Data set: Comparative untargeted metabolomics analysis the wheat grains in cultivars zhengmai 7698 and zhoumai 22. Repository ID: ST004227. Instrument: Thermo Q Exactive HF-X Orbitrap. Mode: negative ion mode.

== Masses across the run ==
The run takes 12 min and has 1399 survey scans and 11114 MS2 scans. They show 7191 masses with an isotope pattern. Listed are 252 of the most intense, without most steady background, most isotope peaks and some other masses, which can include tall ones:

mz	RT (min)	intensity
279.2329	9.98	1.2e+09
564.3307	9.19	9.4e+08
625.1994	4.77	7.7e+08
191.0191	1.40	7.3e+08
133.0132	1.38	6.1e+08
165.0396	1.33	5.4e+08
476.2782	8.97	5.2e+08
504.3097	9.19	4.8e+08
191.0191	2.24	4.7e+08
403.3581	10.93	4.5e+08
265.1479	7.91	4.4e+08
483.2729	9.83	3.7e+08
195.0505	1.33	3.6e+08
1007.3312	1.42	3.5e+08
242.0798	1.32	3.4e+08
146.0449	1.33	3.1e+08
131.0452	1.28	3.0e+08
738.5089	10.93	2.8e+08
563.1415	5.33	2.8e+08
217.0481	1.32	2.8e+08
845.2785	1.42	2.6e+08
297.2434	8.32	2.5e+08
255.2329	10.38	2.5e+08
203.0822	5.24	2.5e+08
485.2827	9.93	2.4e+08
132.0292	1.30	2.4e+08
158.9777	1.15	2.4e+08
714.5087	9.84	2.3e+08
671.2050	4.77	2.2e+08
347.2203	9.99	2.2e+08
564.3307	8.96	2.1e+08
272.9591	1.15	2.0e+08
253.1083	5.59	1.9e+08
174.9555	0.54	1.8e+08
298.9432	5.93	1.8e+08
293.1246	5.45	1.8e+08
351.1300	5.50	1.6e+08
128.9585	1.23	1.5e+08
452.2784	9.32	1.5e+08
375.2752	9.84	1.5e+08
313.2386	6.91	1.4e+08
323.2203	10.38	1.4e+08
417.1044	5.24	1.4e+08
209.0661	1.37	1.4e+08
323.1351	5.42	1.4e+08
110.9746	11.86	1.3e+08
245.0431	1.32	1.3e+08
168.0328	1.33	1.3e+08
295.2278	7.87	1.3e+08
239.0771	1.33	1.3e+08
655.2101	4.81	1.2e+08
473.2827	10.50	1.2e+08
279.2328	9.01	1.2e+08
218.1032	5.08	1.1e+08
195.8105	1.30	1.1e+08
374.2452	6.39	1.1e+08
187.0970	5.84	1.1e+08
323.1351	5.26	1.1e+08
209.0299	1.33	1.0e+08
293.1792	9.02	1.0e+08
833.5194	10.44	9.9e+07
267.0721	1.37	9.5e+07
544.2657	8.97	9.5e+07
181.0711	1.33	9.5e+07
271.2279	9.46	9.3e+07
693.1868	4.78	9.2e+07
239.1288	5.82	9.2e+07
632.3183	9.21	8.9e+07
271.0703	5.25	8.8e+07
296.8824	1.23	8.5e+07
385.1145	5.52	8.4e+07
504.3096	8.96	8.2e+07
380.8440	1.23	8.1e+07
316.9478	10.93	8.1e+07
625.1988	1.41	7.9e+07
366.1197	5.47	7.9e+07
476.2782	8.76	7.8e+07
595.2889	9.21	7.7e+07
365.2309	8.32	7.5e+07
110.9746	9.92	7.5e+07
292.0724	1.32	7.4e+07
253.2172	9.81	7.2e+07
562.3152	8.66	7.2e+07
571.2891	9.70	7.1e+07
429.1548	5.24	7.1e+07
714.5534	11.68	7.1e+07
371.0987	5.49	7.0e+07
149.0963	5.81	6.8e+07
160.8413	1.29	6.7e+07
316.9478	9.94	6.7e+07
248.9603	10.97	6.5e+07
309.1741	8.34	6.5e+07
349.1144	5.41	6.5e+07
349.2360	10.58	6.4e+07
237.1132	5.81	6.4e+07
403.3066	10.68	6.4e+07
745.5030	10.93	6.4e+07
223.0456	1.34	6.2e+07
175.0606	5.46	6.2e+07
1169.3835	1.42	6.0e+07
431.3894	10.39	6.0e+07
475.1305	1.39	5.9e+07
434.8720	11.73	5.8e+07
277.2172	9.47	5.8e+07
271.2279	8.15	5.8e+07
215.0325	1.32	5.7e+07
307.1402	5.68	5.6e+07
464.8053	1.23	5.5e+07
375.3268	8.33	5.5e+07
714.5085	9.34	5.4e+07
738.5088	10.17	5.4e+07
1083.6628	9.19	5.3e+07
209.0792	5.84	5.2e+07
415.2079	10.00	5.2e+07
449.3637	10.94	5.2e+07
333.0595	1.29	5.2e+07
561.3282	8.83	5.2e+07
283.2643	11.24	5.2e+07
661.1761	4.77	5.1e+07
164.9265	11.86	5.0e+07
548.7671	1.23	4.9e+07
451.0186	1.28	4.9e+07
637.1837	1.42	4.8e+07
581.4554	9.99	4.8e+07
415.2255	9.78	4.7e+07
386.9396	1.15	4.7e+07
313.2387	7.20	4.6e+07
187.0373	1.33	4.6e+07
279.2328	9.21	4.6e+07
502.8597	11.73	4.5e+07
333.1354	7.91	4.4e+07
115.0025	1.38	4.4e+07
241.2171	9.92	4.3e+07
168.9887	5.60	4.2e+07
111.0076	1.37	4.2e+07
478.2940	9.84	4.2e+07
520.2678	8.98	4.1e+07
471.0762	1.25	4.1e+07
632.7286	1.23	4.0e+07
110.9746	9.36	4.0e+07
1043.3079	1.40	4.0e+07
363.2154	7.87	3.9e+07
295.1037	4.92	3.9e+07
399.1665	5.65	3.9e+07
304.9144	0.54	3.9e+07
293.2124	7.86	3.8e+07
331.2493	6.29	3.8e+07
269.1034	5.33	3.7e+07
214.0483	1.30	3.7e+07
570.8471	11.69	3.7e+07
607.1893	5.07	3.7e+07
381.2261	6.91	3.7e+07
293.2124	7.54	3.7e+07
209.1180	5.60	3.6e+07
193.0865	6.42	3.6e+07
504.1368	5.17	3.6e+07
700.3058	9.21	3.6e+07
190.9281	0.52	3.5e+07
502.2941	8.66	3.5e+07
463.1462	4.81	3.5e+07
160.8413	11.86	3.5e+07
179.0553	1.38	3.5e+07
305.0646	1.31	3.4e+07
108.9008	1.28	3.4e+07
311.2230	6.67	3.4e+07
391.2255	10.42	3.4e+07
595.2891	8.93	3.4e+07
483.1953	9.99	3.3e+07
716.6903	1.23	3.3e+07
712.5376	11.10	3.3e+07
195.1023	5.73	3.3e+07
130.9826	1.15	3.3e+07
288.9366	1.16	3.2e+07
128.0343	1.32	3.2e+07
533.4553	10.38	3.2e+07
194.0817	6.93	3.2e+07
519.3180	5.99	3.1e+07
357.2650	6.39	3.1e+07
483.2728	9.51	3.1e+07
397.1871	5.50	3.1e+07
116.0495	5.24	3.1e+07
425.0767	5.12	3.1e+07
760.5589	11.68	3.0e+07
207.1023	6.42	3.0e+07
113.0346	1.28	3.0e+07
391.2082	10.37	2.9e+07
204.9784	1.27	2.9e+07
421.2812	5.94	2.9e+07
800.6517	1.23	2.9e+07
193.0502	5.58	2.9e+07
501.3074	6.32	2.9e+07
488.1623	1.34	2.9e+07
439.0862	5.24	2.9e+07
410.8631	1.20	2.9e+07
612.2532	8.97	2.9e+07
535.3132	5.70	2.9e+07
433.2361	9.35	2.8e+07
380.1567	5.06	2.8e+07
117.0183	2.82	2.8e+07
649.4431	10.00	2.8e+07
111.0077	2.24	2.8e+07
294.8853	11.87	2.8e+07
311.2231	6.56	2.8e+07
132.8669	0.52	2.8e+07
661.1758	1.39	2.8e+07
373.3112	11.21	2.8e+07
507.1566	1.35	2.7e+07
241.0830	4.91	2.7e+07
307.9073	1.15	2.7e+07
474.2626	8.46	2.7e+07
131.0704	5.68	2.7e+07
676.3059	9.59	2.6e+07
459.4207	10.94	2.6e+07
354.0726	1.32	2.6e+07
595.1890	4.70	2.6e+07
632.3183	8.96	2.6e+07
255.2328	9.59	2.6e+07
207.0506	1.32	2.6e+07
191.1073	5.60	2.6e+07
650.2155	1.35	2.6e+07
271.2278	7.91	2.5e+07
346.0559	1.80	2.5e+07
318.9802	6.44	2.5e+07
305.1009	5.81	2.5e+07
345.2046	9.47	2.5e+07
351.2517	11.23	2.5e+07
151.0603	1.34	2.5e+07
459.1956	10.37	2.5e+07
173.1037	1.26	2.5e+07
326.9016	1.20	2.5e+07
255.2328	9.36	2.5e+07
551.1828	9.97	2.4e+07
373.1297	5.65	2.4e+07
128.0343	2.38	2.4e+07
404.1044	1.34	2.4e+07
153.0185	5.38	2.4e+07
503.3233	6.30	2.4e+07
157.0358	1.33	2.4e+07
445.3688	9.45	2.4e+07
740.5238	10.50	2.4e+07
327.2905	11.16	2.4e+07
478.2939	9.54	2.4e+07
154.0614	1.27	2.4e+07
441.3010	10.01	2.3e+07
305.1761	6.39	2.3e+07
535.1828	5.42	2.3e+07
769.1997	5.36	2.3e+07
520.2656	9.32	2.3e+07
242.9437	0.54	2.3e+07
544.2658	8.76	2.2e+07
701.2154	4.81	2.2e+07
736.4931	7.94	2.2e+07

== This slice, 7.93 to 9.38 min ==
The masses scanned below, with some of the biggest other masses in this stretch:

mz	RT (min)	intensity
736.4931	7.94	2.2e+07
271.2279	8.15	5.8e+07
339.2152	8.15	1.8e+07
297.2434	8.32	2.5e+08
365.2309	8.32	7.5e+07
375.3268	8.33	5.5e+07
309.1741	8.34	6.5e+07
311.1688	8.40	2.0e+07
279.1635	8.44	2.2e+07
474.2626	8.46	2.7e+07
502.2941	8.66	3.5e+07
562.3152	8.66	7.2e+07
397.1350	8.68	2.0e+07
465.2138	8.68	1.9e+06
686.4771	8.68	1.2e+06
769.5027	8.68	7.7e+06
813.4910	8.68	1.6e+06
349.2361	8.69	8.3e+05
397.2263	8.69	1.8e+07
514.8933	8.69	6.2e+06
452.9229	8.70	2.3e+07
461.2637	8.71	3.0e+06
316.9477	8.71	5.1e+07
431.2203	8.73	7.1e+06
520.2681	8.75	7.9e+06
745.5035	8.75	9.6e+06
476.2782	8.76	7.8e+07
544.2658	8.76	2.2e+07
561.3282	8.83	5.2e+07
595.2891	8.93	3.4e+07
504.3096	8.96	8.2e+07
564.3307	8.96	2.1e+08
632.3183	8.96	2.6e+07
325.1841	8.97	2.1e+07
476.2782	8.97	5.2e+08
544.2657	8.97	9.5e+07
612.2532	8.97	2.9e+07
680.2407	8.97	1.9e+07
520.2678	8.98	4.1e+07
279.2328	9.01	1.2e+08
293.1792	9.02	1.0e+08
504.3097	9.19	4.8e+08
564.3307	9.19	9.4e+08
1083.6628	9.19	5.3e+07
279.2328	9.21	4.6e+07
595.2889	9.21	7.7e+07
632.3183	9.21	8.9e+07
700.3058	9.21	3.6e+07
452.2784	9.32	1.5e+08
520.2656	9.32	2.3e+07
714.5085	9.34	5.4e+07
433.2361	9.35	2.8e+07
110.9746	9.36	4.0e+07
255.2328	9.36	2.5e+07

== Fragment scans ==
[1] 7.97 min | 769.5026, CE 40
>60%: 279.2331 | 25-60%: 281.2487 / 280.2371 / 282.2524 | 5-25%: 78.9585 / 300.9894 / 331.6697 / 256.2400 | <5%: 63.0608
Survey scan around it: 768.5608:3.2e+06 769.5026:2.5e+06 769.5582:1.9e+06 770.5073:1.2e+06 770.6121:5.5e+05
Composition C42H74O10P-; not identified further.

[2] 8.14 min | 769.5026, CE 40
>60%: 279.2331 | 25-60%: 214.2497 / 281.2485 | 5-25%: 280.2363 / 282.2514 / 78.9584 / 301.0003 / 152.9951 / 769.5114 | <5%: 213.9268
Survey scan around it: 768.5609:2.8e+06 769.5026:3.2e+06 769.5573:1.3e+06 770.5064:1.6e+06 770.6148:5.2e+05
The fragments point to phosphatidylglycerol (or its isomer BMP): PG 18:2_18:2, C42H75O10P, [M-H]-.
Fragment ions: 152.9951 C3H6O5P-; 78.9584 O3P-

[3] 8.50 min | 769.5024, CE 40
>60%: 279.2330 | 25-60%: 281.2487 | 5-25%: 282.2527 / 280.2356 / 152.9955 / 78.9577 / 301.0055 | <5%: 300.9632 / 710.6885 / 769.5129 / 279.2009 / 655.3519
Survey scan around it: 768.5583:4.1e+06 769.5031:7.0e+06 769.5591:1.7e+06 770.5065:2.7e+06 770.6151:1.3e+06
Lipid: PG 18:2_18:2 (C42H75O10P, [M-H]-).
Fragment ions: 152.9955 C3H6O5P-; 78.9577 O3P-

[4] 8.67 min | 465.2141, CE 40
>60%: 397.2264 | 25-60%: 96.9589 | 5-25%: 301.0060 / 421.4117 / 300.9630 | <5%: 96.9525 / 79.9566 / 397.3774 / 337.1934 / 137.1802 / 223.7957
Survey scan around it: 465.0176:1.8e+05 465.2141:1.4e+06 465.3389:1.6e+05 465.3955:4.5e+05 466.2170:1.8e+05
Ion formula probably C19H38NaO9S-. This ion alone may not settle the call.

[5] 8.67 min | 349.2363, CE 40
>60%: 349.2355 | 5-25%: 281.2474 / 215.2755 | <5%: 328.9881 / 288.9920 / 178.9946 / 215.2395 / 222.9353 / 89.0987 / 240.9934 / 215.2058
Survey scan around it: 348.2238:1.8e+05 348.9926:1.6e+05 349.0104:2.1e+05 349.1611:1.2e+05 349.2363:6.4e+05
Composition C19H34NaO4-; not identified further. This ion alone may not settle the call.

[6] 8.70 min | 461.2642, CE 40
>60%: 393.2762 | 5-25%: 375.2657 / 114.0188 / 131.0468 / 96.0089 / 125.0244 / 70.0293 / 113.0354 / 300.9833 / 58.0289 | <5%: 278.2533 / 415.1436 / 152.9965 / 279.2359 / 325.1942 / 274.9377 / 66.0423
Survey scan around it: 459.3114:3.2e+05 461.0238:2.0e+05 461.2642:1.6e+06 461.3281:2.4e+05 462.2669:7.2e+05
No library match. Formula: undetermined.

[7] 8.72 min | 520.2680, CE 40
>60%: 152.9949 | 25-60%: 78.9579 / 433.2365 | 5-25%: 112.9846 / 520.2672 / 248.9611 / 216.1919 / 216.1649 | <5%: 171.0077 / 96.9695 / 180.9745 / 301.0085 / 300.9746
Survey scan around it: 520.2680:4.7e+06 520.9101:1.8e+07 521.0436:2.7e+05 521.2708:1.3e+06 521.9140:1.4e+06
Ion C24H43NO9P-, likely [M-H]- of C24H44NO9P; structure open. Likely class: Glycerophospholipids.
Fragment ions: 520.2672 precursor; 152.9949 C3H6O5P-; 96.9695 H2O4P-; 78.9579 O3P-

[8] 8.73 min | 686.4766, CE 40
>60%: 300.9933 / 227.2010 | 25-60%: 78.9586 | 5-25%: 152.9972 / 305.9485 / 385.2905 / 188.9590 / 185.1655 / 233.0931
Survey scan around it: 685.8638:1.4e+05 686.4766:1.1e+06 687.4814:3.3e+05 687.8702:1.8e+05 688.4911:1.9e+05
Ion formula probably C37H69NO8P-. Likely class: Glycerophospholipids.
Fragment ions: 233.0931 C10H18O4P-; 227.2010 C14H27O2-; 78.9586 O3P-

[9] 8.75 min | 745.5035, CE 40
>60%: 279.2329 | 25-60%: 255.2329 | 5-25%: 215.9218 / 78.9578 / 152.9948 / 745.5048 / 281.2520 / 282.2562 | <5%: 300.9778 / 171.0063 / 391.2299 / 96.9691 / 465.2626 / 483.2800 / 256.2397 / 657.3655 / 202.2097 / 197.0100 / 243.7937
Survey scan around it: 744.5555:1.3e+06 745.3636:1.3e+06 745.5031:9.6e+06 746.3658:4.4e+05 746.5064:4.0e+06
Fragments are those of a phosphatidylglycerol (or its isomer BMP). Mass fits PG 16:0_18:2, C40H75O10P, as [M-H]-.
Fragment ions: 745.5048 precursor; 152.9948 C3H6O5P-; 78.9578 O3P-

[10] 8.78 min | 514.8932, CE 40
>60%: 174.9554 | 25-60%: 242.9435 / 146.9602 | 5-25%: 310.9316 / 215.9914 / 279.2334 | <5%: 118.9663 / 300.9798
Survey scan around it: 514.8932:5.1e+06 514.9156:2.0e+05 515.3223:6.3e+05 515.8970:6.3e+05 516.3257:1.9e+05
Reads as inorganic or metal-containing ion. This scan alone may not settle the call.

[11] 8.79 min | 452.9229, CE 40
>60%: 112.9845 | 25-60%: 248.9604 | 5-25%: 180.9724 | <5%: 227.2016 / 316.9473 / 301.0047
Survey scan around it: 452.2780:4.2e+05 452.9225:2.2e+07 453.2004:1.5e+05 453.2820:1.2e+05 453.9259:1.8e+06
Reads as inorganic or metal-containing ion.

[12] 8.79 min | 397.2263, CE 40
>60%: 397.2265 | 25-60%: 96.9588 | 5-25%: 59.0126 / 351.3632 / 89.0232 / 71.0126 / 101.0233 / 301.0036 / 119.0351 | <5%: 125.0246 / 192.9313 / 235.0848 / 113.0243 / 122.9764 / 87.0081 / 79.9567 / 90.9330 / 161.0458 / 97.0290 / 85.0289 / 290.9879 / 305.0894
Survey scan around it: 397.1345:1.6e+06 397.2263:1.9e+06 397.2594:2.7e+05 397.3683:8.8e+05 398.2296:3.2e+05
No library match. Formula: undetermined. The spectrum may be mixed.

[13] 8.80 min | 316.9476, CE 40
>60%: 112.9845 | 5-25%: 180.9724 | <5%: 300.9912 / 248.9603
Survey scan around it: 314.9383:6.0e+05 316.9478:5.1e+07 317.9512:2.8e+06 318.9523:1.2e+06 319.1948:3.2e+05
Probably not a sample metabolite as such: salt cluster ion, C5HO6F6Na2-.

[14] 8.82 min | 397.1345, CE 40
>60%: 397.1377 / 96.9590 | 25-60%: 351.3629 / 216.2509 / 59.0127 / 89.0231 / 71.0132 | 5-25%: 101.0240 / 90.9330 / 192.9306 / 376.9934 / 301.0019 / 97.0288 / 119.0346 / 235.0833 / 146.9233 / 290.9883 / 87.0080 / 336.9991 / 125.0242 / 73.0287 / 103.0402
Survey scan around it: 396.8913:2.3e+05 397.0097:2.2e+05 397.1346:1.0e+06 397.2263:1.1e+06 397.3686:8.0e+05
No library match. Formula: undetermined. The spectrum may be mixed.

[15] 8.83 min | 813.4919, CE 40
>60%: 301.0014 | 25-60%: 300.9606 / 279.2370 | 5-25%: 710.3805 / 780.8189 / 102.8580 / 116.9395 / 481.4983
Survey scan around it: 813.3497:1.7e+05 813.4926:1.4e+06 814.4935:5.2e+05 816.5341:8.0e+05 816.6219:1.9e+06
Ion formula probably C43H74O12P-. This ion alone may not settle the call.

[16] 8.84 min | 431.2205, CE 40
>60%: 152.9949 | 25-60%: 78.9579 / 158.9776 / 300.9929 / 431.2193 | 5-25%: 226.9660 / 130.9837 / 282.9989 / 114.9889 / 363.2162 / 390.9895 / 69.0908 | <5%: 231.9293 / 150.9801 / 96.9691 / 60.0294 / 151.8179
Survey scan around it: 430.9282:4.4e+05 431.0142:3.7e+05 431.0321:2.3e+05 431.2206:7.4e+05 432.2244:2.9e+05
Tentatively the lipid LPA 18:3 (C21H37O7P, [M-H]-). The spectrum may be mixed.
Fragment ions: 431.2193 precursor; 152.9949 C3H6O5P-; 96.9691 H2O4P-; 78.9579 O3P-

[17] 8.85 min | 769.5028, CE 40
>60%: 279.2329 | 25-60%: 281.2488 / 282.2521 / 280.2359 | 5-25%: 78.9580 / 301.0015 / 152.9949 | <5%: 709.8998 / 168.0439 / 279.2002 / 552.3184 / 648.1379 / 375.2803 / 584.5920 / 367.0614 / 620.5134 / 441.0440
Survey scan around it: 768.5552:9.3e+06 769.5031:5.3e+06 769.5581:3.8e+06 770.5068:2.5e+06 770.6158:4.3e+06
phosphatidylglycerol (or its isomer BMP); PG 18:2_18:2; C42H75O10P; [M-H]-.
Fragment ions: 152.9949 C3H6O5P-; 78.9580 O3P-

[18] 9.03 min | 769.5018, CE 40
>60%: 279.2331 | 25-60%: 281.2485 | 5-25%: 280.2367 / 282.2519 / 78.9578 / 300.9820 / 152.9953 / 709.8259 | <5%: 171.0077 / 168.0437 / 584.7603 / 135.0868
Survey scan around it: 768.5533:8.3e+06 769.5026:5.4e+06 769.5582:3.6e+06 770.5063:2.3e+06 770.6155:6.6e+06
Composition C42H74O10P-; not identified further. This scan alone may not settle the call. The spectrum may be mixed.

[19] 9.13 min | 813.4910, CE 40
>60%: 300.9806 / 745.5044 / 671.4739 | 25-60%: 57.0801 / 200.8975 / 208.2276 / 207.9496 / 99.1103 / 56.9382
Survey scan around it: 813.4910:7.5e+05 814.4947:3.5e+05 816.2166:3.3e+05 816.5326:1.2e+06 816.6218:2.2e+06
Ion formula probably C41H75NaO12P-. This ion alone may not settle the call.

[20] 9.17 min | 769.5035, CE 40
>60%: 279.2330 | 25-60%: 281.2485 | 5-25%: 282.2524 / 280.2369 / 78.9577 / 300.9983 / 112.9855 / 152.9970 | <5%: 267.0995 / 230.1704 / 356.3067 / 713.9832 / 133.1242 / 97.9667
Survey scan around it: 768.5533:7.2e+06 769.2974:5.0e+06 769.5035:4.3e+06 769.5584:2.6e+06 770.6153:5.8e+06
Composition C42H74O10P-; not identified further. This scan alone may not settle the call. The spectrum may be mixed.

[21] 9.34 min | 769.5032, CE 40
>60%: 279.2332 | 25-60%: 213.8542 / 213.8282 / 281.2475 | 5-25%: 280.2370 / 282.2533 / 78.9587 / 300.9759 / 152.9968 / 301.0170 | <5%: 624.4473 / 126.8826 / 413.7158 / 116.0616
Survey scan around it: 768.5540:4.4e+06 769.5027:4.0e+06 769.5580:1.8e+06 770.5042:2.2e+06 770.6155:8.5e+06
Ion C42H74O10P-, likely [M-H]- of C42H75O10P; structure open.

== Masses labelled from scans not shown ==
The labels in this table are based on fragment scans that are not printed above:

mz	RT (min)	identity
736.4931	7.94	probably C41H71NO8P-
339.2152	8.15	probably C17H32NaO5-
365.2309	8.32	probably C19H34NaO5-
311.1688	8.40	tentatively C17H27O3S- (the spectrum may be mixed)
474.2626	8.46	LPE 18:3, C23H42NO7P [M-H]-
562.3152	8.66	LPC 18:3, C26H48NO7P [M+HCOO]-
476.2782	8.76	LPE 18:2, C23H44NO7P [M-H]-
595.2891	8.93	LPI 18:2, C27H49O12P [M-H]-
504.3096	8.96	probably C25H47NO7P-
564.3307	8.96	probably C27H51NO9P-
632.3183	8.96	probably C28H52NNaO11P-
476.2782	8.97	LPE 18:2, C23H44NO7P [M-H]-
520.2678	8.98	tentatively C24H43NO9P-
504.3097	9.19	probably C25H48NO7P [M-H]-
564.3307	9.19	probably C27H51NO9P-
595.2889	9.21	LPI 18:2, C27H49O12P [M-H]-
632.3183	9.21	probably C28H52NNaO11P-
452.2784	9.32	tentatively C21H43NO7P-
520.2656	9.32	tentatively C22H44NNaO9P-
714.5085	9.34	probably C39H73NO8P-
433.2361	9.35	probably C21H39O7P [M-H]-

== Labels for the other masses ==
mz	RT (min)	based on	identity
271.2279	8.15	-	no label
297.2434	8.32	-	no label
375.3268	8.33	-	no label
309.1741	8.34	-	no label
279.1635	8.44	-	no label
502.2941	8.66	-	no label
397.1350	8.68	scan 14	no label
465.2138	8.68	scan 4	tentatively C19H38NaO9S-
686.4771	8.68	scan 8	tentatively C37H69NO8P-
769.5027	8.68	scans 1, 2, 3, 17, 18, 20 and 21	PG 18:2_18:2 or its isomer BMP, C42H75O10P [M-H]-
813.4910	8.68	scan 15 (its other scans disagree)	tentatively C43H74O12P-
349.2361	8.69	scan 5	probably C19H34NaO4-
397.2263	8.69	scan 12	no label
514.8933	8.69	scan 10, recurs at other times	probably an inorganic or metal-containing ion (perhaps background, or a peak's tail)
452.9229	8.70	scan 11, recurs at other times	probably an inorganic or metal-containing ion (perhaps background, or a peak's tail)
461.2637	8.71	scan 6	no label
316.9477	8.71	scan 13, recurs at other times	probably a salt cluster ion (perhaps background, or a peak's tail)
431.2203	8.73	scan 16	tentatively LPA 18:3, C21H37O7P [M-H]- (the spectrum may be mixed)
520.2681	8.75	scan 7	probably C24H44NO9P [M-H]-
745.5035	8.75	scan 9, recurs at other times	PG 16:0_18:2 or its isomer BMP, C40H75O10P [M-H]- (perhaps background, or a peak's tail)
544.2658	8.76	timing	probably [M-H+HCOONa]- of the molecule that gives 476.2782 (LPE 18:2)
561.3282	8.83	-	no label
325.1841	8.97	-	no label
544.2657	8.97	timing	probably [M-H+HCOONa]- of the molecule that gives 476.2782 (LPE 18:2)
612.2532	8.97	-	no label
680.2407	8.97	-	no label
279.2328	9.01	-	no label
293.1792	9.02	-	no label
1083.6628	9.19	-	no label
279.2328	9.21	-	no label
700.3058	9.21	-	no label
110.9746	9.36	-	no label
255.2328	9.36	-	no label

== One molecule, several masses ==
- At 8.76 min, 2 masses probably come from one molecule, LPE 18:2 (C23H44NO7P): 476.2782 [M-H]- and 544.2658 [M-H+HCOONa]-.
- At 8.97 min, 2 masses probably come from one molecule, LPE 18:2 (C23H44NO7P): 476.2782 [M-H]- and 544.2657 [M-H+HCOONa]-.